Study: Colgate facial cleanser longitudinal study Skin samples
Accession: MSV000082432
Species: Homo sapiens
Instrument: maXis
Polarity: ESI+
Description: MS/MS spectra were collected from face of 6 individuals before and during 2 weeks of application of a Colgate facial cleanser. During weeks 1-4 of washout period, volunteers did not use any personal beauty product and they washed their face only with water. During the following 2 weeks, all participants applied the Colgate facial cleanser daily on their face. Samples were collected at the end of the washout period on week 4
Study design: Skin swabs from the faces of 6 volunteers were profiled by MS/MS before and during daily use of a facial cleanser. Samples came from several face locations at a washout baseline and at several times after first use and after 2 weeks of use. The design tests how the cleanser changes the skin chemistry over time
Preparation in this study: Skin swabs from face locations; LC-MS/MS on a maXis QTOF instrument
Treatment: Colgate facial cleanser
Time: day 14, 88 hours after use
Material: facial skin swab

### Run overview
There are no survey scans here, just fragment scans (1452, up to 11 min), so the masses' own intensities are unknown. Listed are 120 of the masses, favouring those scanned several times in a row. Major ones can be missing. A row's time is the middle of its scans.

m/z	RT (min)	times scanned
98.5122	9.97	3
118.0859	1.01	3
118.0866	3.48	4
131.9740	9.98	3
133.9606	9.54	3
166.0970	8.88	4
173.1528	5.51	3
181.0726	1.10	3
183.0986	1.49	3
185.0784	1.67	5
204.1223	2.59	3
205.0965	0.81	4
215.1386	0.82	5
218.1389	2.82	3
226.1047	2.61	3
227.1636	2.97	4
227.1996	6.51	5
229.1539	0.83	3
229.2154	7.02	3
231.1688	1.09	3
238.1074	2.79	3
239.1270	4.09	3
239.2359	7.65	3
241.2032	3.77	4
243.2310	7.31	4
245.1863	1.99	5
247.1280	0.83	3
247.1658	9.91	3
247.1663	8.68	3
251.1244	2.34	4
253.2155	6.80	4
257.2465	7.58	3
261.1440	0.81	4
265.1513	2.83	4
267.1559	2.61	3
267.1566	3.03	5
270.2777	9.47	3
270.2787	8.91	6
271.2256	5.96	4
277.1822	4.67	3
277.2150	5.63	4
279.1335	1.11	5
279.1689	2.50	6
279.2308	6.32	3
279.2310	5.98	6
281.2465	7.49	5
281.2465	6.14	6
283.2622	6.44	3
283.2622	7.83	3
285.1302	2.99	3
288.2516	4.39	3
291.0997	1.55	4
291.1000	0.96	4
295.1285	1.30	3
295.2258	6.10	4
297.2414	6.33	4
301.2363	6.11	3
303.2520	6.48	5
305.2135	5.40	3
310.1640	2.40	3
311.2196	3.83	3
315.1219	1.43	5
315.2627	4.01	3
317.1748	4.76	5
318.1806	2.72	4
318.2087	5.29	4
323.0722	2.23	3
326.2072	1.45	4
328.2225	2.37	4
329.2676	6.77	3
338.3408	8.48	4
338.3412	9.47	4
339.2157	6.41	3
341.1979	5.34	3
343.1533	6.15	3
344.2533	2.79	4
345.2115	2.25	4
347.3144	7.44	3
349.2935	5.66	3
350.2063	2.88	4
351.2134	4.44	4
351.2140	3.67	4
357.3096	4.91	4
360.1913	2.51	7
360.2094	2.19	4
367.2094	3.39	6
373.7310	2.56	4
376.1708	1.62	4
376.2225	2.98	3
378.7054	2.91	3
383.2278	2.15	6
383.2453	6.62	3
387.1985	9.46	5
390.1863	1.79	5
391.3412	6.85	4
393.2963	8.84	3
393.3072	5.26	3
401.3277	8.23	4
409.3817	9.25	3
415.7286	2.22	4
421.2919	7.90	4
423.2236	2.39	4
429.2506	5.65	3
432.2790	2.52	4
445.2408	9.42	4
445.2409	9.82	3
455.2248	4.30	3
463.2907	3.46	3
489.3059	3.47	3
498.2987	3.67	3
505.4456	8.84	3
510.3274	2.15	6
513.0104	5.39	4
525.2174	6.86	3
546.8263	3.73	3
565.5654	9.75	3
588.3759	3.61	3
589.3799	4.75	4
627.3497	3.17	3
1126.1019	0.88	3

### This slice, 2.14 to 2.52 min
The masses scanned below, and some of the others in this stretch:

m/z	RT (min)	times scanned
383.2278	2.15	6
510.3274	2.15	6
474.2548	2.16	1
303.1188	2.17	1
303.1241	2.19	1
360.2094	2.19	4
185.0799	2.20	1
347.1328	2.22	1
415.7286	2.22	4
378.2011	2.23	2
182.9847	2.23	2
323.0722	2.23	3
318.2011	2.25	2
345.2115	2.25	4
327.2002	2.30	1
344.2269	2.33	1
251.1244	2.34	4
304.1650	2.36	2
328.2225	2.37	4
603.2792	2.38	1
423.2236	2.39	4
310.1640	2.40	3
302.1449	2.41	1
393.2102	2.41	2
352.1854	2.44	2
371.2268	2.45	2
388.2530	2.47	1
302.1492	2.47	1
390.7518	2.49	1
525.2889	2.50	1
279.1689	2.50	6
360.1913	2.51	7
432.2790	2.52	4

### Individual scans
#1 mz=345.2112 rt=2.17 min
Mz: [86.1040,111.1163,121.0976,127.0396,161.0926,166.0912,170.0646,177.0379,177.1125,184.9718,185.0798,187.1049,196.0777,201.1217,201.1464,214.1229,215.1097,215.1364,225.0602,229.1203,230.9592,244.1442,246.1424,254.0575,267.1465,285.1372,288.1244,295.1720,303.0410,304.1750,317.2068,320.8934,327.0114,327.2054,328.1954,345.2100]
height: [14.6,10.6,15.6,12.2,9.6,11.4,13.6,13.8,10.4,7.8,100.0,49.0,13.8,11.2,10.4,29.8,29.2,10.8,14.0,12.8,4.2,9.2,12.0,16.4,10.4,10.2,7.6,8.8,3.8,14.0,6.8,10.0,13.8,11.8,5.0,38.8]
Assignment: Best ion formula, uncertain: C15H29N4O5+. A better scan would help confirm this. Confidence 0.77.
Annotated peaks: 111.1163 = C8H15+; 121.0976 = C4H13N2O2+; 127.0396 = C6H7O3+; 161.0926 = C6H13N2O3+; 185.0798 = C9H13O4+; 201.1217 = C9H17N2O3+; 214.1229 = C14H16NO+; 244.1442 = C14H18N3O+; 246.1424 = C10H20N3O4+ (loss of C5H9NO); 345.2100 = precursor

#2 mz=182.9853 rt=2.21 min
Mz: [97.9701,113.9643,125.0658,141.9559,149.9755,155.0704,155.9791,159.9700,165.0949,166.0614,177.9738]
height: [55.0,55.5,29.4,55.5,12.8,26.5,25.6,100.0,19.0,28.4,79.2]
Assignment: Likely inorganic or metal-containing ion. Confidence 0.80.

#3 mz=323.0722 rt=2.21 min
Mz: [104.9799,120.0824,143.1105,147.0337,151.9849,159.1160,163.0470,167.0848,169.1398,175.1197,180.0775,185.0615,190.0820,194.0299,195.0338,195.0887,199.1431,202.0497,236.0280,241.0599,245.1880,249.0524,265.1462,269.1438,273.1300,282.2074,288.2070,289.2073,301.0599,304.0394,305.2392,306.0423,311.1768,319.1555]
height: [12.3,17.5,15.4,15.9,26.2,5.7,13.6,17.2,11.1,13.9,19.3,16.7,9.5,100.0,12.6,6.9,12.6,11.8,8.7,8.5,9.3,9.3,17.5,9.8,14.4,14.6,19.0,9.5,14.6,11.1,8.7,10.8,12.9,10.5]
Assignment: Mass differences fit C5H7NO3 to 194.0299. Candidate ion formulas, none certain: C11H19N2O5S2+ 0.15. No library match.

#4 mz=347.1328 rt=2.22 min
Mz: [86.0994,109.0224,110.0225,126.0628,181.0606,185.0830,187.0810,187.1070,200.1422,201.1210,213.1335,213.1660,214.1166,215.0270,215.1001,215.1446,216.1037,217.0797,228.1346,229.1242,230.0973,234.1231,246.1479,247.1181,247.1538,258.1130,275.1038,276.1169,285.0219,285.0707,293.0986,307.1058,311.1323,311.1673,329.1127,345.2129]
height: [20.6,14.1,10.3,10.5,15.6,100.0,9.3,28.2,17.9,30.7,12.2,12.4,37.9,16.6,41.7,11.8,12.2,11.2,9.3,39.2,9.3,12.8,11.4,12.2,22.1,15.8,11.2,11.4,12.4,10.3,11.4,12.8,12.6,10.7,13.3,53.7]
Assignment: Best ion formula, uncertain: C15H23O9+. A better scan would help confirm this. Much of the strong signal is not assigned to this ion.

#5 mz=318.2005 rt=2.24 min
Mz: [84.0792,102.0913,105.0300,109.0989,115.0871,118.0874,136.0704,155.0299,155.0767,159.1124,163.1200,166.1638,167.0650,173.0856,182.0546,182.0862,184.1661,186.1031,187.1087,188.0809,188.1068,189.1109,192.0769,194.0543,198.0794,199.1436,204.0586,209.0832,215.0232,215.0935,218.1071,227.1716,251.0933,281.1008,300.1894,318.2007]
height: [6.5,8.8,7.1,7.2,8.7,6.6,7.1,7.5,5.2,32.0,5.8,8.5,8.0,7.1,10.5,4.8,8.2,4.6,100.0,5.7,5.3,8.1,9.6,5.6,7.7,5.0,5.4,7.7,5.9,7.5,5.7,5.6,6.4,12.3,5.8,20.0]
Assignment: By mass alone: 115.0871 C5H11N2O+. Candidate ion formulas, none certain: C14H28N3O5+ 0.14. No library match.

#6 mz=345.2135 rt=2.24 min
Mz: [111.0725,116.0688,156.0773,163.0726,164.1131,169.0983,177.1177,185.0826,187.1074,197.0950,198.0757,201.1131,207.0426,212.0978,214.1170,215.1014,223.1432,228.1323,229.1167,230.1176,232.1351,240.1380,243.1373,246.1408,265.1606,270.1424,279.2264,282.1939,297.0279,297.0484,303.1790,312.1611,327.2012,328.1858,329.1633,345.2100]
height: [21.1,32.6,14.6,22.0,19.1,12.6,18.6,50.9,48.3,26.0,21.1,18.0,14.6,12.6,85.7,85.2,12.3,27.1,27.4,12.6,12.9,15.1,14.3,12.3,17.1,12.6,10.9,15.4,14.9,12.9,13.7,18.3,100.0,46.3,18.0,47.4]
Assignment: Best ion formula, uncertain: C15H29N4O5+. A better scan would help confirm this. Confidence 0.79.
Annotated peaks: 156.0773 = C6H10N3O2+; 169.0983 = C8H13N2O2+; 185.0826 = C10H9N4+; 187.1074 = C8H15N2O3+; 198.0757 = C9H12NO4+; 201.1131 = C10H17O4+; 214.1170 = C9H16N3O3+; 215.1014 = C9H15N2O4+; 223.1432 = C12H19N2O2+; 228.1323 = C10H18N3O3+; 229.1167 = C10H17N2O4+; 270.1424 = C12H20N3O4+ (loss of C3H9NO); 327.2012 = C15H27N4O4+ (loss of H2O); 328.1858 = C15H26N3O5+ (loss of NH3); 345.2100 = precursor

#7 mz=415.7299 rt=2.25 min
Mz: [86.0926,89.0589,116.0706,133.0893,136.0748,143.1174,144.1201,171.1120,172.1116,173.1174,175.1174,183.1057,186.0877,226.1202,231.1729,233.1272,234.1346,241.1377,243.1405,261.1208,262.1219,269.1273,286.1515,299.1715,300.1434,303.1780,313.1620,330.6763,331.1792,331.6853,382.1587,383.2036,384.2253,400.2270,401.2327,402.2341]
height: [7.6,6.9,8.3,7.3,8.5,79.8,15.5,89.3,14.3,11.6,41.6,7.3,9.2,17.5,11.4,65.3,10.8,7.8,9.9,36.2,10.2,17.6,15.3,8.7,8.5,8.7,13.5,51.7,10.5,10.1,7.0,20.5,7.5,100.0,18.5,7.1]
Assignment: By mass alone: 172.1116 C12H14N+, 116.0706 C5H10NO2+, 89.0589 C4H9O2+. No confident formula. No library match.

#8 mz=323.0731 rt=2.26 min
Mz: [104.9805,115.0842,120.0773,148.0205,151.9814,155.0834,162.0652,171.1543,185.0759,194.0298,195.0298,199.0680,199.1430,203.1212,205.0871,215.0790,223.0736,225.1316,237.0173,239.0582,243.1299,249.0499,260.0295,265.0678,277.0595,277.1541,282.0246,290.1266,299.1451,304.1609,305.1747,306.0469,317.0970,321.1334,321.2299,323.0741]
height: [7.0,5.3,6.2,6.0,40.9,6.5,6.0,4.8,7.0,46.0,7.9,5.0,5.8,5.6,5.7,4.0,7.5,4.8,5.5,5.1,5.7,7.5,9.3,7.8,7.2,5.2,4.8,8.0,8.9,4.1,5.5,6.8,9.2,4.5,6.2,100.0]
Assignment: Mass differences fit NH3 to 306.0469, C5H7NO3 to 194.0298. Candidate ion formulas, none certain: C9H16N4O7P+ 0.26. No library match.

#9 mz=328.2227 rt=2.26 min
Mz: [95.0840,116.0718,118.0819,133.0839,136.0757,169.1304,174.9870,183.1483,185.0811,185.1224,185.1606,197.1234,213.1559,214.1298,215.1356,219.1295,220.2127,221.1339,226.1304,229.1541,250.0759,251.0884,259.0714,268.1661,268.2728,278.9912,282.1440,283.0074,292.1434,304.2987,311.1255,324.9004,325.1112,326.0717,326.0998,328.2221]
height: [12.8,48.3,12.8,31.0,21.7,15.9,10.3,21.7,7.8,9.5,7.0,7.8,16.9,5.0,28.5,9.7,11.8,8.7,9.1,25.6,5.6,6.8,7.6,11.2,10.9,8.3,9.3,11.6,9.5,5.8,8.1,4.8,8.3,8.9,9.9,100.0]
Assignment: Best ion formula, uncertain: C16H30N3O4+.

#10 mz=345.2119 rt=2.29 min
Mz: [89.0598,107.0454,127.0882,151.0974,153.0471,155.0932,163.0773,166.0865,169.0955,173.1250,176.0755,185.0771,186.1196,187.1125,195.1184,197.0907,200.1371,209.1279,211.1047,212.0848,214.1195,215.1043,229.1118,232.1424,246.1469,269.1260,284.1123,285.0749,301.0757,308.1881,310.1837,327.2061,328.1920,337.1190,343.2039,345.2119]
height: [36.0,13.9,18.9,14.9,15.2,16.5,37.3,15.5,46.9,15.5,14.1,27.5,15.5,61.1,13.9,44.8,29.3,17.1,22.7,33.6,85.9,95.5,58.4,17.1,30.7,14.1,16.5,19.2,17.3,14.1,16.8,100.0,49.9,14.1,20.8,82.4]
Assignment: Ion formula C15H29N4O5+; adduct and structure open. A better scan would help confirm this.

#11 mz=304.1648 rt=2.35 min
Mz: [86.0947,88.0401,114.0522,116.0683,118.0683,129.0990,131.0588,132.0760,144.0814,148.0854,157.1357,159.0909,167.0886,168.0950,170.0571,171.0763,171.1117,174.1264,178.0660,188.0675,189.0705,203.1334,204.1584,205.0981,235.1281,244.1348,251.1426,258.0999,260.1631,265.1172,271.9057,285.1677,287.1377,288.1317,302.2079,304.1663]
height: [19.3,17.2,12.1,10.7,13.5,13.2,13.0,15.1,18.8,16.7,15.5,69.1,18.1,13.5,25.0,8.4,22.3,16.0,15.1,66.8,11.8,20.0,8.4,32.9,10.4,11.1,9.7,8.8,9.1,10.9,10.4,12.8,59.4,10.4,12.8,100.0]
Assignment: C16H22N3O3+; most likely C16H21N3O3 as [M+H]+. No structure assigned. Confidence 0.82. Class: Carboxylic acids and derivatives.
Structure candidates for C16H21N3O3 [M+H]+, most likely first: 2-(2-aminopentanoylamino)-3-(1H-indol-3-yl)propanoic acid, CCCC(N)C(=O)NC(Cc1c[nH]c2ccccc12)C(=O)O (0.29); Val-trp, CC(C)C(N)C(=O)NC(Cc1c[nH]c2ccccc12)C(=O)O (0.16); tryptophylvaline, CC(C)C(NC(=O)C(N)Cc1c[nH]c2ccccc12)C(=O)O (0.09); other (0.46)
Annotated peaks: 88.0401 = C3H6NO2+; 132.0760 = C4H10N3O2+; 144.0814 = C10H10N+; 148.0854 = C8H10N3+; 159.0909 = C10H11N2+; 170.0571 = C6H8N3O3+; 171.0763 = C7H11N2O3+; 171.1117 = C8H15N2O2+; 174.1264 = C12H16N+; 178.0660 = C13H8N+; 205.0981 = C11H13N2O2+ (loss of C5H9NO); 244.1348 = C15H18NO2+ (loss of CH4N2O); 287.1377 = C16H19N2O3+ (loss of NH3); 288.1317 = C15H18N3O3+ (loss of CH4); 304.1663 = precursor

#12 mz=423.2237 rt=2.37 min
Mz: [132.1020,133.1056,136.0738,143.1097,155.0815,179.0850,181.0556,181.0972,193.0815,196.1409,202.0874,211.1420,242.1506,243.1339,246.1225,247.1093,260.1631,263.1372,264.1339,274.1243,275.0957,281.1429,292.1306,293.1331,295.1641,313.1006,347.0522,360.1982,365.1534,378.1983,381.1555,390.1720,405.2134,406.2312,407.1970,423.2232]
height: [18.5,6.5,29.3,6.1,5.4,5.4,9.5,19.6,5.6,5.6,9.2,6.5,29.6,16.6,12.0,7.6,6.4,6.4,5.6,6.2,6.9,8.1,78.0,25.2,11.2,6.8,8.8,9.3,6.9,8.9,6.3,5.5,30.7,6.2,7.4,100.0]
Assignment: Best ion formula, uncertain: C20H31N4O6+. Confidence 0.58.
Structure candidates for C20H30N4O6 [M+H]+, most likely first: Tyr-Gln-Leu, CC(C)CC(NC(=O)C(CCC(N)=O)NC(=O)C(N)Cc1ccc(O)cc1)C(=O)O (0.14); Tyr-Gln-Ile, CCC(C)C(NC(=O)C(CCC(N)=O)NC(=O)C(N)Cc1ccc(O)cc1)C(=O)O (0.07); COC(=O)C(NC(=O)CNC(=O)C(C)NC(=O)C(N)Cc1ccc(O)cc1)C(C)C (0.06); Gln-Tyr-Leu, CC(C)CC(NC(=O)C(Cc1ccc(O)cc1)NC(=O)C(N)CCC(N)=O)C(=O)O (0.06); Gln-Tyr-Ile, CCC(C)C(NC(=O)C(Cc1ccc(O)cc1)NC(=O)C(N)CCC(N)=O)C(=O)O (0.05); other (0.62)
Annotated peaks: 132.1020 = C6H14NO2+; 155.0815 = C7H11N2O2+; 179.0850 = C14H11+; 181.0972 = C9H13N2O2+; 193.0815 = C6H13N2O5+; 202.0874 = C12H12NO2+; 211.1420 = C11H19N2O2+; 242.1506 = C11H20N3O3+; 243.1339 = C11H19N2O4+; 246.1225 = C13H16N3O2+; 260.1631 = C16H22NO2+; 263.1372 = C14H19N2O3+; 264.1339 = C13H18N3O3+; 274.1243 = C19H16NO+; 281.1429 = C9H21N4O6+; 295.1641 = C15H23N2O4+; 405.2134 = C20H29N4O5+ (loss of H2O); 423.2232 = precursor

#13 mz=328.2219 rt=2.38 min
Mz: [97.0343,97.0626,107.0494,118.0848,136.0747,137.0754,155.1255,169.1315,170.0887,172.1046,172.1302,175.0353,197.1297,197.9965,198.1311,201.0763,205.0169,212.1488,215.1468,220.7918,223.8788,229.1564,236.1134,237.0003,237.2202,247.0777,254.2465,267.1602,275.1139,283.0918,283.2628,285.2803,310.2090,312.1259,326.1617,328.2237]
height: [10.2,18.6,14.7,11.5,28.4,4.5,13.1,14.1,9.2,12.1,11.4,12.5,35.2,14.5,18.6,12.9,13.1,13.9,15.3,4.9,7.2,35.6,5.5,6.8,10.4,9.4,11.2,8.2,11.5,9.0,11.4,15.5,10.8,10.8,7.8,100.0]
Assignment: Best ion formula, uncertain: C16H30N3O4+.

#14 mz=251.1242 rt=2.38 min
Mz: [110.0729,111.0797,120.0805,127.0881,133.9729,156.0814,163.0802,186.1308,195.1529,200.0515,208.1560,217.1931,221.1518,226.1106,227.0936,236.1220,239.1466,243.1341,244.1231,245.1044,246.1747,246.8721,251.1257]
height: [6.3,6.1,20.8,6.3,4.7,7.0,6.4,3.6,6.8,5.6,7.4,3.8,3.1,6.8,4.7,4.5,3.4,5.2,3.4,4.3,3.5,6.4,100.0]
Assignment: No confident formula. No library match.

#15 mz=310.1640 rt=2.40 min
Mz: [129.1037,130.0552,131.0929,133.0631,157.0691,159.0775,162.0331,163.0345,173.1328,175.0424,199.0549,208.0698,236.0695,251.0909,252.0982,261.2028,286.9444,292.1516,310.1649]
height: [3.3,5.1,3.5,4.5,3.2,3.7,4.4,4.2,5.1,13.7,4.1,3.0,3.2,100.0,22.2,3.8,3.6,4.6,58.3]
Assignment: Ion formula C16H24NO5+; adduct and structure open. Confidence 0.96. Class: Cinnamic acids and derivatives.
Annotated peaks: 173.1328 = C13H17+; 251.0909 = C13H15O5+ (loss of C3H9N); 292.1516 = C16H22NO4+ (loss of H2O); 310.1649 = precursor

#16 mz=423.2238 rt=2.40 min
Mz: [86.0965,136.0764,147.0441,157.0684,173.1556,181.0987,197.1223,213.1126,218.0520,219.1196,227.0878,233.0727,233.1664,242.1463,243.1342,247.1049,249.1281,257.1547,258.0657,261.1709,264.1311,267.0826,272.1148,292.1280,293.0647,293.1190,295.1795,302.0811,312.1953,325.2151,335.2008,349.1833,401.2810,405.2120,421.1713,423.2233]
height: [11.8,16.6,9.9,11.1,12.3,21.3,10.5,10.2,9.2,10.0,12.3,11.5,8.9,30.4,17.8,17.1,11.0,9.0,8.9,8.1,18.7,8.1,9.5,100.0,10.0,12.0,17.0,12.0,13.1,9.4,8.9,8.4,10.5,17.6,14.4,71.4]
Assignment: Best ion formula, uncertain: C20H31N4O6+. A better scan would help confirm this. Confidence 0.81.
Structure candidates for C20H30N4O6 [M+H]+, most likely first: Tyr-Gln-Ile, CCC(C)C(NC(=O)C(CCC(N)=O)NC(=O)C(N)Cc1ccc(O)cc1)C(=O)O (0.09); Tyr-Gln-Leu, CC(C)CC(NC(=O)C(CCC(N)=O)NC(=O)C(N)Cc1ccc(O)cc1)C(=O)O (0.08); other (0.83)
Annotated peaks: 86.0965 = C5H12N+; 136.0764 = C8H10NO+; 147.0441 = C9H7O2+; 233.1664 = C14H21N2O+; 243.1342 = C11H19N2O4+; 249.1281 = C18H17O+; 257.1547 = C17H21O2+; 261.1709 = C14H21N4O+; 292.1280 = C14H18N3O4+; 295.1795 = C19H23N2O+; 405.2120 = C20H29N4O5+ (loss of H2O); 423.2233 = precursor

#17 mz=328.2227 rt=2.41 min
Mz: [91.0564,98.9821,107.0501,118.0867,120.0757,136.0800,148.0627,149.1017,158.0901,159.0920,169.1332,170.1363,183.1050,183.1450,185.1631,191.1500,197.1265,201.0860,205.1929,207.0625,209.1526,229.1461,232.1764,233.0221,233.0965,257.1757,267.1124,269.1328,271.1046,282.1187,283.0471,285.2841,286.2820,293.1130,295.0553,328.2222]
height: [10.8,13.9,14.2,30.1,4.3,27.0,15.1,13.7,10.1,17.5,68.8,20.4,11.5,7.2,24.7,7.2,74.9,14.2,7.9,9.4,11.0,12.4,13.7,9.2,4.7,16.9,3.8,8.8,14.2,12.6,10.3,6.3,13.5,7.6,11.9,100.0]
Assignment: By mass alone: 118.0867 C5H12NO2+, 107.0501 C7H7O+. Candidate ion formulas, none certain: C16H30N3O4+ 0.16. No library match.

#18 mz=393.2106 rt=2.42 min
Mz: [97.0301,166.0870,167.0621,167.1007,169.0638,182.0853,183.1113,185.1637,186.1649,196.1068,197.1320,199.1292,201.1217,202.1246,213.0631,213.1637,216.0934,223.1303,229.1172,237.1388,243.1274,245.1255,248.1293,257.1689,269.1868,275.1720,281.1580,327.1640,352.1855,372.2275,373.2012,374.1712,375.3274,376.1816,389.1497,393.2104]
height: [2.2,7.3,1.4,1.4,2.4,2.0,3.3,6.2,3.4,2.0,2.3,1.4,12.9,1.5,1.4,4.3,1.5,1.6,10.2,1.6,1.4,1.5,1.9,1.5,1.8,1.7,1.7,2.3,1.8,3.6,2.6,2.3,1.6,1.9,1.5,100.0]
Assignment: Best ion formula, uncertain: C16H34NaO9+. This ion alone may not settle the call.

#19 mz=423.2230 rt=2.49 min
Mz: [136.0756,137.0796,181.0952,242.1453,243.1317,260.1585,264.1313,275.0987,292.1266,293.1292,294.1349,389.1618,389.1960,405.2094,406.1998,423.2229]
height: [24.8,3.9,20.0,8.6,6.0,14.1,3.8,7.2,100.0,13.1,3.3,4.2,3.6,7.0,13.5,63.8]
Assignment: Best ion formula, uncertain: C20H31N4O6+. Confidence 0.84.
Structure candidates for C20H30N4O6 [M+H]+, most likely first: Tyr-Gln-Ile, CCC(C)C(NC(=O)C(CCC(N)=O)NC(=O)C(N)Cc1ccc(O)cc1)C(=O)O (0.12); Tyr-Gln-Leu, CC(C)CC(NC(=O)C(CCC(N)=O)NC(=O)C(N)Cc1ccc(O)cc1)C(=O)O (0.11); CC(C)CC(NC(=O)C(CCC(N)=O)NC(=O)C(N)Cc1ccccc1O)C(=O)O (in silico) (0.03); other (0.74)
Annotated peaks: 136.0756 = C8H10NO+; 243.1317 = C11H19N2O4+; 260.1585 = C11H22N3O4+; 275.0987 = C9H15N4O6+; 292.1266 = C14H18N3O4+; 405.2094 = C20H29N4O5+ (loss of H2O); 406.1998 = C20H28N3O6+ (loss of NH3); 423.2229 = precursor

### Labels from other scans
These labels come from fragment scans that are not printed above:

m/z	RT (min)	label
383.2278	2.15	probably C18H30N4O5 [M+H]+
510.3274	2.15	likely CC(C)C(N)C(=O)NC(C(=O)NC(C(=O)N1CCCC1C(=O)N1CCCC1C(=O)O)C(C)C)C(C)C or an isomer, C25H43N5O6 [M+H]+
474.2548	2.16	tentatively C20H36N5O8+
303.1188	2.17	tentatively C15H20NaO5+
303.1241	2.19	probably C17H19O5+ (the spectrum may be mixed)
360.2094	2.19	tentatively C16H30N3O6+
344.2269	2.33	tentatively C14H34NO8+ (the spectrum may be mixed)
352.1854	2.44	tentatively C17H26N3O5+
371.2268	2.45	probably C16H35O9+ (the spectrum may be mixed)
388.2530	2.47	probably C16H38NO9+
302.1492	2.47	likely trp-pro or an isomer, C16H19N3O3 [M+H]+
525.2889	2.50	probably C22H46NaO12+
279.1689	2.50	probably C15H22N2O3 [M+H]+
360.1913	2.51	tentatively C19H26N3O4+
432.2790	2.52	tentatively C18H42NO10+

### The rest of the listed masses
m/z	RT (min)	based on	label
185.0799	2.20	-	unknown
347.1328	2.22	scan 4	tentatively C15H23O9+ (the spectrum may be mixed)
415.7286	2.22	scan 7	unknown
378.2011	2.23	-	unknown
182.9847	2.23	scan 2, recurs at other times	probably an inorganic or metal-containing ion (perhaps background, or a peak's tail)
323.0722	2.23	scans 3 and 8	unknown
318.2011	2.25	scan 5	unknown
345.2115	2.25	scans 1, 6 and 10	tentatively C15H29N4O5+
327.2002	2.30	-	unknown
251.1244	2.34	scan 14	unknown
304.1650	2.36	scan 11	probably C16H21N3O3 [M+H]+
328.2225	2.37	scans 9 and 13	tentatively C16H30N3O4+
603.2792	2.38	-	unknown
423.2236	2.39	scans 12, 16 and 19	tentatively C20H31N4O6+
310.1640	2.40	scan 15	C16H24NO5+
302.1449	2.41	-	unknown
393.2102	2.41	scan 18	tentatively C16H34NaO9+
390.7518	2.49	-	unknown